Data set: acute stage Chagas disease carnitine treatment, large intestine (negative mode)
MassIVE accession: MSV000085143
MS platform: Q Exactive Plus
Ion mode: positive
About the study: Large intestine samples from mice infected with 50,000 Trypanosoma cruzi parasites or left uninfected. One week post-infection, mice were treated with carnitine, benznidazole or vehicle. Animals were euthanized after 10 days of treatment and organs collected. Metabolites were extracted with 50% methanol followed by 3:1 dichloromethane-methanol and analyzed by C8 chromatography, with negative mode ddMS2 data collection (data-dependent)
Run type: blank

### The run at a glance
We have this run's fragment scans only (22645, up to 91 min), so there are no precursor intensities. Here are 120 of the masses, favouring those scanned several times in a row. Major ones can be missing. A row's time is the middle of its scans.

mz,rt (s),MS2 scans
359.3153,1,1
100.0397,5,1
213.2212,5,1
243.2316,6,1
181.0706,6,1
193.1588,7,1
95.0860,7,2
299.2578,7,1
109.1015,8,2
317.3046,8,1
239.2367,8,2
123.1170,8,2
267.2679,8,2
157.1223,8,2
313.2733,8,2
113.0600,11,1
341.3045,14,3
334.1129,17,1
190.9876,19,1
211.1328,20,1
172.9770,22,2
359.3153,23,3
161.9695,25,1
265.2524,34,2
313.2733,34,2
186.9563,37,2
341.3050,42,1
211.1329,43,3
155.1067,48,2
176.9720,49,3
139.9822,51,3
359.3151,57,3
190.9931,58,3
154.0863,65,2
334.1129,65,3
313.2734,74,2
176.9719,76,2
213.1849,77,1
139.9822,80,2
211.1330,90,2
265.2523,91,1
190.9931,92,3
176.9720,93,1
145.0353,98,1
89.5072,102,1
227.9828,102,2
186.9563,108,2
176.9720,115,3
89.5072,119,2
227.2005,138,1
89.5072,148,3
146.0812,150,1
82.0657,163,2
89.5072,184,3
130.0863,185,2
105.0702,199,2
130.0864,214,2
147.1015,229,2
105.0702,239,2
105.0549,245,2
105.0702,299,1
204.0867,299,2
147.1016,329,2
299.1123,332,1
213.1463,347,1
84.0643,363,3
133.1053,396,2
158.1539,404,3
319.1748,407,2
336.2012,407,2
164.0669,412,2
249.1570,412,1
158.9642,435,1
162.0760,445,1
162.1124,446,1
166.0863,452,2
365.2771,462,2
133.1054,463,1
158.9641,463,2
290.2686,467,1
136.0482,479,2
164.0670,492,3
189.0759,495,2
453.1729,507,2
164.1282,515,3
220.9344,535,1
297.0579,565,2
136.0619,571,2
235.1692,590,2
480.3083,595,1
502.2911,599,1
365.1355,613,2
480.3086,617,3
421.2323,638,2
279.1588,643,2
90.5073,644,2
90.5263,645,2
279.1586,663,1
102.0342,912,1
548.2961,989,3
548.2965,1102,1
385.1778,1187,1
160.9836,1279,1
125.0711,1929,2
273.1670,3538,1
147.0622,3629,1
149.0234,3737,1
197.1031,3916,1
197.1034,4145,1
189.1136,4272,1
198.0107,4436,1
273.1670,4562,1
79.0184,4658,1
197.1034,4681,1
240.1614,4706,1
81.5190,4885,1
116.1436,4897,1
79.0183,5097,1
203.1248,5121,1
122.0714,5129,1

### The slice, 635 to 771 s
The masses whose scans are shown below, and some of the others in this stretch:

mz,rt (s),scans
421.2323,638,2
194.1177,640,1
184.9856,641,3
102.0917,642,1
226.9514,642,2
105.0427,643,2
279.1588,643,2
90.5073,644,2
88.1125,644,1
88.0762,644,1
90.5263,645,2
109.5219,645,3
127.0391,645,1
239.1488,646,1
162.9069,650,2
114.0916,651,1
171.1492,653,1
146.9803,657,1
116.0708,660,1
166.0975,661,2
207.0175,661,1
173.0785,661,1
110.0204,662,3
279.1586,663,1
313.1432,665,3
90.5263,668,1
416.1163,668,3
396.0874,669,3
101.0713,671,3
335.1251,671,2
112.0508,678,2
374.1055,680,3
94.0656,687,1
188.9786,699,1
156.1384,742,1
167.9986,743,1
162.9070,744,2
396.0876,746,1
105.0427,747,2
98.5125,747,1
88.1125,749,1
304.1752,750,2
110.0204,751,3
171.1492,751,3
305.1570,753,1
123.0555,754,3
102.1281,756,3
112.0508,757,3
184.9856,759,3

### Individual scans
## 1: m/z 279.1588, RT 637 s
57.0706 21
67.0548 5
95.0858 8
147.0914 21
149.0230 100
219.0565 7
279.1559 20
Tentatively Dibutyl phthalate, CCCCOC(=O)c1ccccc1C(=O)OCCCC or a related isomer (C16H22O4, [M+H]+).
Peaks:
57.0706 C4H9+
67.0548 C5H7+
95.0858 C7H11+ (C9H12O4 lost)
149.0230 C8H5O3+ (C8H18O lost)
279.1559 precursor

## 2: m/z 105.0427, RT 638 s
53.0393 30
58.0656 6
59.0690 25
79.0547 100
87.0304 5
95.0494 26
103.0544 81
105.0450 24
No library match. No formula scored well.

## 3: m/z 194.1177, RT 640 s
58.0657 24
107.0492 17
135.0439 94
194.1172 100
[M]+ of C11H16NO2; best candidate, uncertain: (4-carboxyphenyl)methyl-trimethylazanium, C[N+](C)(C)Cc1ccc(C(=O)O)cc1.
Possible structures for C11H16NO2 [M]+ (probability):
(4-carboxyphenyl)methyl-trimethylazanium, C[N+](C)(C)Cc1ccc(C(=O)O)cc1: 0.58
(3-carboxyphenyl)methyl-trimethylazanium, C[N+](C)(C)Cc1cccc(C(=O)O)c1: 0.06
not listed: 0.36
Peaks:
58.0657 C3H8N+ (C8H8O2 lost)
107.0492 C7H7O+ (C4H9NO lost)
135.0439 C8H7O2+ (C3H9N lost)
194.1172 precursor

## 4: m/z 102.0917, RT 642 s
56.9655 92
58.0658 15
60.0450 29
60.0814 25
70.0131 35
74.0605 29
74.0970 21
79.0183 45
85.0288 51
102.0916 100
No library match. No formula scored well. Precursor loses CO to 74.0970, C2H4 to 74.0605, C2H2O to 60.0814, C3H6 to 60.0450. By mass alone: 74.0605 C3H8NO+.

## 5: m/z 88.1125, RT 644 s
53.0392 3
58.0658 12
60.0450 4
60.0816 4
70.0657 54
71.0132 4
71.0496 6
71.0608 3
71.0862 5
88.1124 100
Ion C5H14N+, likely [M+H]+ of C5H13N; structure open.

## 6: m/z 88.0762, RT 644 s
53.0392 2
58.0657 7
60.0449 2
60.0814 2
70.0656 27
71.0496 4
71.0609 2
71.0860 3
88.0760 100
Ion C4H10NO+, likely [M+H]+ of C4H9NO; structure open.
Possible structures for C4H9NO [M+H]+ (probability):
2-methylazetidin-2-ol, CC1(O)CCN1: 0.07
3-aminobut-3-en-2-ol, C=C(N)C(C)O: 0.05
1-imino-2-methylpropan-2-ol, CC(C)(O)C=N: 0.03
not listed: 0.85
Peaks:
53.0392 C4H5+ (H2O + NH3 lost)
58.0657 C3H8N+ (CH2O lost)
60.0449 C2H6NO+ (C2H4 lost)
60.0814 C3H10N+ (CO lost)
70.0656 C4H8N+ (H2O lost)
71.0496 C4H7O+ (NH3 lost)
88.0760 precursor

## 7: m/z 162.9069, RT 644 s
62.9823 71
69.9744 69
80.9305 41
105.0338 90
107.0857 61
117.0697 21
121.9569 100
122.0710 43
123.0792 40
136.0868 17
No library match. No formula scored well.

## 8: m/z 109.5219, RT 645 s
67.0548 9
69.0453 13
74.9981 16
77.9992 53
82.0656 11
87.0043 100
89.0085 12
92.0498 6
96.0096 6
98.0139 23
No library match. No formula scored well.

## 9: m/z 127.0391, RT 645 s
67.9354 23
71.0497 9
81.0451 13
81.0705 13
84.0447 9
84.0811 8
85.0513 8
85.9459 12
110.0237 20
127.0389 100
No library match. No formula scored well. By mass alone: 81.0451 C4H5N2+.

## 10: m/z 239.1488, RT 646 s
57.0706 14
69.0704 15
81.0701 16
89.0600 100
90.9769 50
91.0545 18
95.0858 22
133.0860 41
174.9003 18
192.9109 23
Ion C10H23O6+, likely [M+H]+ of C10H22O6; structure open.
Possible structures for C10H22O6 [M+H]+ (probability):
pentaethylene glycol, OCCOCCOCCOCCOCCO: 0.24
not listed: 0.76
Peaks:
57.0706 C4H9+ (C6H14O6 lost)
69.0704 C5H9+
81.0701 C6H9+
89.0600 C4H9O2+ (C6H14O4 lost)
91.0545 C7H7+
95.0858 C7H11+
133.0860 C6H13O3+ (C4H10O3 lost)

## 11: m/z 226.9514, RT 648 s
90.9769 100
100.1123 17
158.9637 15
Likely salt cluster ion.

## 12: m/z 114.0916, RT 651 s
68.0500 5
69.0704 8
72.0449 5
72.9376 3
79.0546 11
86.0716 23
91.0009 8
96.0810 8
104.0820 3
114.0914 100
[M+H]+ of C6H11NO; best candidate, uncertain: Caprolactam, OC1=NCCCCC1.
Possible structures (probability):
Caprolactam, OC1=NCCCCC1 as [M+H]+: 0.65
Aminocaproic acid, NCCCCCC(=O)O as [M+H-H2O]+: 0.04
not listed: 0.31
Peaks:
68.0500 C4H6N+ (C2H6O lost)
69.0704 C5H9+ (CH3NO lost)
72.0449 C3H6NO+ (C3H6 lost)
79.0546 C6H7+ (H2O + NH3 lost)
96.0810 C6H10N+ (H2O lost)
114.0914 precursor

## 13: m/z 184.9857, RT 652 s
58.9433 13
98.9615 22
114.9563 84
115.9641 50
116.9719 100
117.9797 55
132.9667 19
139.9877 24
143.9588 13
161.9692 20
Likely inorganic or metal-containing ion.

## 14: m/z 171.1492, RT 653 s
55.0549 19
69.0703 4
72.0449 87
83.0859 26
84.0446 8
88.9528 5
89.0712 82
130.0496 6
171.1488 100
Ion C9H19N2O+, likely [M+H]+ of C9H18N2O; structure open.
Possible structures for C9H18N2O [M+H]+ (probability):
3-Cyclohexyl-1,1-dimethylurea, CN(C)C(=O)NC1CCCCC1: 0.35
not listed: 0.65
Peaks:
55.0549 C4H7+ (C5H12N2O lost)
69.0703 C5H9+ (C4H10N2O lost)
72.0449 C3H6NO+ (C6H13N lost)
83.0859 C6H11+ (C3H8N2O lost)
84.0446 C4H6NO+ (C5H13N lost)
89.0712 C3H9N2O+ (C6H10 lost)
171.1488 precursor

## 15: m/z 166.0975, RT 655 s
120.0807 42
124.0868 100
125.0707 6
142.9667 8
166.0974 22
Ion C8H12N3O+, likely [M+H]+ of C8H11N3O; structure open.
Peaks:
124.0868 C6H10N3+ (C2H2O lost)
125.0707 C6H9N2O+ (C2H3N lost)
166.0974 precursor

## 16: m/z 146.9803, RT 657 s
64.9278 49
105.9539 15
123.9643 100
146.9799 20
Likely inorganic or metal-containing ion.

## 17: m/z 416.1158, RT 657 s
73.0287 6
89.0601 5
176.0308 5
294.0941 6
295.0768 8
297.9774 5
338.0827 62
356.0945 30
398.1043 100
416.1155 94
Ion C15H23NNaO11+, likely [M+Na]+ of C15H23NO11; structure open.

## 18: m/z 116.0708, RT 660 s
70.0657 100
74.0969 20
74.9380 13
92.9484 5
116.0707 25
[M+H]+ of C5H9NO2, probably Proline, O=C(O)C1CCCN1. Likely class: Carboxylic acids and derivatives.
Possible structures for C5H9NO2 [M+H]+ (probability):
Proline, O=C(O)C1CCCN1: 0.81
2-(prop-1-enylamino)acetic acid, CC=CNCC(=O)O: 0.03
not listed: 0.16
Peaks:
70.0657 C4H8N+ pyrrolinium (proline/pyrrolidine immonium)
116.0707 precursor

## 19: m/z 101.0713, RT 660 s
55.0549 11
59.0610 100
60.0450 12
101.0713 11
Ion C4H9N2O+, likely [M+H]+ of C4H8N2O; structure open.
Possible structures for C4H8N2O [M+H]+ (probability):
N-(1-aminoethylidene)acetamide, CC(=O)N=C(C)N: 0.05
N'-ethenylacetohydrazide, C=CNNC(C)=O: 0.05
not listed: 0.90
Peaks:
59.0610 C2H7N2+ (C2H2O lost)
60.0450 C2H6NO+ (C2H3N lost)
101.0713 precursor

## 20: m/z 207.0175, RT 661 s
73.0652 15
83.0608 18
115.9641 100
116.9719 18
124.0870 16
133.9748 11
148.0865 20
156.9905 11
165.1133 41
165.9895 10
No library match. No formula scored well. By mass alone: 83.0608 C4H7N2+.

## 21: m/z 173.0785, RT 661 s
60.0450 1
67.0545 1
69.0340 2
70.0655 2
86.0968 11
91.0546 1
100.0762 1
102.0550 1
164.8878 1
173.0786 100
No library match. No formula scored well. By mass alone: 102.0550 C4H8NO2+, 70.0655 C4H8N+. Possible markers: 70.0655 (proline immonium).

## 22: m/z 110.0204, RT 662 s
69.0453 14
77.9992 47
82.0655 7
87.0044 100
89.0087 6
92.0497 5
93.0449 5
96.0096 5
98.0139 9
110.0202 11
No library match. No formula scored well.

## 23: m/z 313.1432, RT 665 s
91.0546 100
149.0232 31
Tentatively Benzyl butyl phthalate, CCCCOC(=O)c1ccccc1C(=O)OCc1ccccc1 or a related isomer (C19H20O4, [M+H]+).
Peaks:
91.0546 C7H7+
149.0232 C8H5O3+ (C11H16O lost)

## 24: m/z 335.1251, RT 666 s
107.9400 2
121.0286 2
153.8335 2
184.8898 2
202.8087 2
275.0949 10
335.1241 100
The ion is C19H20NaO4+. Another ion of the same compound would help confirm this.

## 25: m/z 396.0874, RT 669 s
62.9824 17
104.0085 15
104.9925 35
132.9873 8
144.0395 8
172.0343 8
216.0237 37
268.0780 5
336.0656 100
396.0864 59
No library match. No formula scored well. Precursor loses C2H4O2 to 336.0656, C6H12O6 to 216.0237.

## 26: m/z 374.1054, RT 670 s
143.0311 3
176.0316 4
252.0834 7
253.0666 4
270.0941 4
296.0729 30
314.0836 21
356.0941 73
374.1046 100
Ion C13H21NNaO10+, likely [M+Na]+ of C13H21NO10; structure open.

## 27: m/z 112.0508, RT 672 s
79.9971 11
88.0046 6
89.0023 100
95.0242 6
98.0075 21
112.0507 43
Ion formula probably C4H6N3O+. Much of the strong signal is not assigned to this ion.

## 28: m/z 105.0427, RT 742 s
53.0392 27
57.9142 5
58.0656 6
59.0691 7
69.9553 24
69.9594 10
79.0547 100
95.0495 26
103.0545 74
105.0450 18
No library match. No formula scored well.

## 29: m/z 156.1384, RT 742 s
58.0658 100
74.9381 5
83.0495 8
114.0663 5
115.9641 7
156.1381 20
Tentatively Triacetonamine, CC1(C)CC(=O)CC(C)(C)N1 or a related isomer (C9H17NO, [M+H]+).
Possible structures for C9H17NO [M+H]+ (probability):
Triacetonamine, CC1(C)CC(=O)CC(C)(C)N1: 0.42
not listed: 0.58
Peaks:
58.0658 C3H8N+ (C6H10O lost)
83.0495 C5H7O+ (C4H11N lost)
156.1381 precursor

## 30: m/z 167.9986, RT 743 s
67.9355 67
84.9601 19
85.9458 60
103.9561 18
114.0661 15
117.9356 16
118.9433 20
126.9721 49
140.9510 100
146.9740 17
Likely inorganic or metal-containing ion.

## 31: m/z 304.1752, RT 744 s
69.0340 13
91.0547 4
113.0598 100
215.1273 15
[M+NH4]+ of C14H22O6, probably C=C(C)C(=O)OCCOCCOCCOC(=O)C(=C)C.
Possible structures for C14H22O6 [M+NH4]+ (probability):
C=C(C)C(=O)OCCOCCOCCOC(=O)C(=C)C: 0.74
not listed: 0.26
Peaks:
69.0340 C4H5O+ from *C(=O)C(=C)C
91.0547 C7H7+
113.0598 C6H9O2+ from *CCOC(=O)C(=C)C
215.1273 C11H19O4+ (C3H7NO2 lost)

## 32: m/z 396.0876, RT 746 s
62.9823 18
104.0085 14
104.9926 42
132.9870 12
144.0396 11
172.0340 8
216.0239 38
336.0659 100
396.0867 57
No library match. No formula scored well. Precursor loses C2H4O2 to 336.0659, C6H12O6 to 216.0239.

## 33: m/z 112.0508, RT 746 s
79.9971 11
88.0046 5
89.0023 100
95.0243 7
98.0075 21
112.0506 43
Ion formula probably C4H6N3O+. Much of the strong signal is not assigned to this ion.

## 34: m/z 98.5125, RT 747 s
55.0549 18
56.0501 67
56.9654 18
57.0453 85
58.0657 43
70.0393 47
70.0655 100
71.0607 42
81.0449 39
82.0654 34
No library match. No formula scored well.

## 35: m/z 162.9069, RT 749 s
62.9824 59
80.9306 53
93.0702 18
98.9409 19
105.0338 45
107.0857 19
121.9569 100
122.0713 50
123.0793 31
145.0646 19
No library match. No formula scored well.

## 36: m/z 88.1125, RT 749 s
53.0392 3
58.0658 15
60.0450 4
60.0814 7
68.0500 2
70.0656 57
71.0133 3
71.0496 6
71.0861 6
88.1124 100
Ion C5H14N+, likely [M+H]+ of C5H13N; structure open.

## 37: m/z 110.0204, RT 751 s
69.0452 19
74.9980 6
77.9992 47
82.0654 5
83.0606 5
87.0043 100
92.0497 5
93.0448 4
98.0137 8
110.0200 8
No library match. No formula scored well.

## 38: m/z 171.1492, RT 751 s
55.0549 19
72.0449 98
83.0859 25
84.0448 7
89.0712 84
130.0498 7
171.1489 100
Ion C9H19N2O+, likely [M+H]+ of C9H18N2O; structure open.
Possible structures for C9H18N2O [M+H]+ (probability):
3-Cyclohexyl-1,1-dimethylurea, CN(C)C(=O)NC1CCCCC1: 0.35
not listed: 0.65
Peaks:
55.0549 C4H7+ (C5H12N2O lost)
72.0449 C3H6NO+ (C6H13N lost)
83.0859 C6H11+ (C3H8N2O lost)
84.0448 C4H6NO+ (C5H13N lost)
89.0712 C3H9N2O+ (C6H10 lost)
171.1489 precursor

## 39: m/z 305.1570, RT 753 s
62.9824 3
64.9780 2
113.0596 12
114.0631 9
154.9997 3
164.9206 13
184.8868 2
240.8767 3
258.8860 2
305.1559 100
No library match. No formula scored well. By mass alone: 113.0596 C6H9O2+.

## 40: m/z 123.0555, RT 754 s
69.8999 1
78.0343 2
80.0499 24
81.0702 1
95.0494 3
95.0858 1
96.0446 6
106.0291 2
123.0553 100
Tentatively Nicotinamide, NC(=O)c1cccnc1 or a related isomer (C6H6N2O, [M+H]+). Likely class: Pyridines and derivatives.
Possible structures for C6H6N2O [M+H]+ (probability):
Nicotinamide, NC(=O)c1cccnc1: 0.40
not listed: 0.60
Peaks:
78.0343 C5H4N+ (CH3NO lost)
80.0499 C5H6N+ (HNCO lost)
96.0446 C5H6NO+ (HCN lost)
106.0291 C6H4NO+ (NH3 lost)
123.0553 precursor

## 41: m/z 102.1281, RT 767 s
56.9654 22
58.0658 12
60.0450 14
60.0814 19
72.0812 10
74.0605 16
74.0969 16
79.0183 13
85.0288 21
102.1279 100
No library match. No formula scored well. Precursor loses C2H4 to 74.0969, C3H6 to 60.0814. By mass alone: 74.0969 C4H12N+, 72.0812 C4H10N+.

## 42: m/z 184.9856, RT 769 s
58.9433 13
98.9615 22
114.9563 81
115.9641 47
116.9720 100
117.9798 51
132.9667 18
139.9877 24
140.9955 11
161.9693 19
Likely inorganic or metal-containing ion.

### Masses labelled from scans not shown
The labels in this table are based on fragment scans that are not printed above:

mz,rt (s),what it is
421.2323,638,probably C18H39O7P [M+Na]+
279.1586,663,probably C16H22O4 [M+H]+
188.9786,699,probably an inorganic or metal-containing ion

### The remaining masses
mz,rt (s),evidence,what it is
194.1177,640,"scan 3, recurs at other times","tentatively (4-carboxyphenyl)methyl-trimethylazanium, C11H16NO2 [M]+, usually a lab contaminant (perhaps background, or a peak's tail)"
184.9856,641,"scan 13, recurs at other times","probably an inorganic or metal-containing ion (perhaps background, or a peak's tail)"
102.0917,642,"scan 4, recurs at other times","no label (perhaps background, or a peak's tail)"
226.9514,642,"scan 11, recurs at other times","probably a salt cluster ion (perhaps background, or a peak's tail)"
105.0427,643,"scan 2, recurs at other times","no label (perhaps background, or a peak's tail)"
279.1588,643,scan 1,"tentatively Dibutyl phthalate or an isomer, C16H22O4 [M+H]+, usually a lab contaminant"
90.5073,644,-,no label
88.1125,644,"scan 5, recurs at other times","probably C5H13N [M+H]+ (perhaps background, or a peak's tail)"
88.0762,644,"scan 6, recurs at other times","probably C4H9NO [M+H]+ (perhaps background, or a peak's tail)"
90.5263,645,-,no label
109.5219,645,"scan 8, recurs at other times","no label (perhaps background, or a peak's tail)"
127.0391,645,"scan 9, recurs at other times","no label (perhaps background, or a peak's tail)"
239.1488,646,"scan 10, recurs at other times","probably C10H22O6 [M+H]+ (perhaps background, or a peak's tail)"
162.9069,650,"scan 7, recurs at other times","no label (perhaps background, or a peak's tail)"
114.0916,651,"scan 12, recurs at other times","tentatively Caprolactam, C6H11NO [M+H]+, usually a lab contaminant (perhaps background, or a peak's tail)"
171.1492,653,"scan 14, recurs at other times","probably C9H18N2O [M+H]+ (perhaps background, or a peak's tail)"
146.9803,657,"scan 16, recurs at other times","probably an inorganic or metal-containing ion (perhaps background, or a peak's tail)"
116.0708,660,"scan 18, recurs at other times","likely Proline, C5H9NO2 [M+H]+ (perhaps background, or a peak's tail)"
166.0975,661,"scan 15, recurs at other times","probably C8H11N3O [M+H]+ (perhaps background, or a peak's tail)"
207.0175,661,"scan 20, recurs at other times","no label (perhaps background, or a peak's tail)"
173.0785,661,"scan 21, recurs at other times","no label (perhaps background, or a peak's tail)"
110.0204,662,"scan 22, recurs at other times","no label (perhaps background, or a peak's tail)"
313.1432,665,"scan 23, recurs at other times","tentatively Benzyl butyl phthalate or an isomer, C19H20O4 [M+H]+, usually a lab contaminant (perhaps background, or a peak's tail)"
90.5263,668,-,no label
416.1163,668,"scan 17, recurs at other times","probably C15H23NO11 [M+Na]+ (perhaps background, or a peak's tail)"
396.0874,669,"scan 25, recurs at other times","no label (perhaps background, or a peak's tail)"
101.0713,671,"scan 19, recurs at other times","probably C4H8N2O [M+H]+ (perhaps background, or a peak's tail)"
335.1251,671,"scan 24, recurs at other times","probably C19H20NaO4+ (perhaps background, or a peak's tail)"
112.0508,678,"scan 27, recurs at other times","tentatively C4H6N3O+ (the spectrum may be mixed) (perhaps background, or a peak's tail)"
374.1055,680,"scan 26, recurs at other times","probably C13H21NO10 [M+Na]+ (perhaps background, or a peak's tail)"
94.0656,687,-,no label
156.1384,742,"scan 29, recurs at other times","tentatively Triacetonamine or an isomer, C9H17NO [M+H]+, usually a lab contaminant (perhaps background, or a peak's tail)"
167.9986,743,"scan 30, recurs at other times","probably an inorganic or metal-containing ion (perhaps background, or a peak's tail)"
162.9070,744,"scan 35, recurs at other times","no label (perhaps background, or a peak's tail)"
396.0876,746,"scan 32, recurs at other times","no label (perhaps background, or a peak's tail)"
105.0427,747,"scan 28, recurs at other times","no label (perhaps background, or a peak's tail)"
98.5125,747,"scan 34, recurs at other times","no label (perhaps background, or a peak's tail)"
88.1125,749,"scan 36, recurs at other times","probably C5H13N [M+H]+ (perhaps background, or a peak's tail)"
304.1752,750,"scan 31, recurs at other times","likely C=C(C)C(=O)OCCOCCOCCOC(=O)C(=C)C, C14H22O6 [M+NH4]+, usually a lab contaminant (perhaps background, or a peak's tail)"
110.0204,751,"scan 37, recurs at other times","no label (perhaps background, or a peak's tail)"
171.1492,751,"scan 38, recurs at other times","probably C9H18N2O [M+H]+ (perhaps background, or a peak's tail)"
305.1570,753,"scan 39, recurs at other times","no label (perhaps background, or a peak's tail)"
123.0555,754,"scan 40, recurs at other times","tentatively Nicotinamide or an isomer, C6H6N2O [M+H]+ (perhaps background, or a peak's tail)"
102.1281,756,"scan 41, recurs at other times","no label (perhaps background, or a peak's tail)"
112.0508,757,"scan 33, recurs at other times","tentatively C4H6N3O+ (the spectrum may be mixed) (perhaps background, or a peak's tail)"
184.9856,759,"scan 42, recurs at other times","probably an inorganic or metal-containing ion (perhaps background, or a peak's tail)"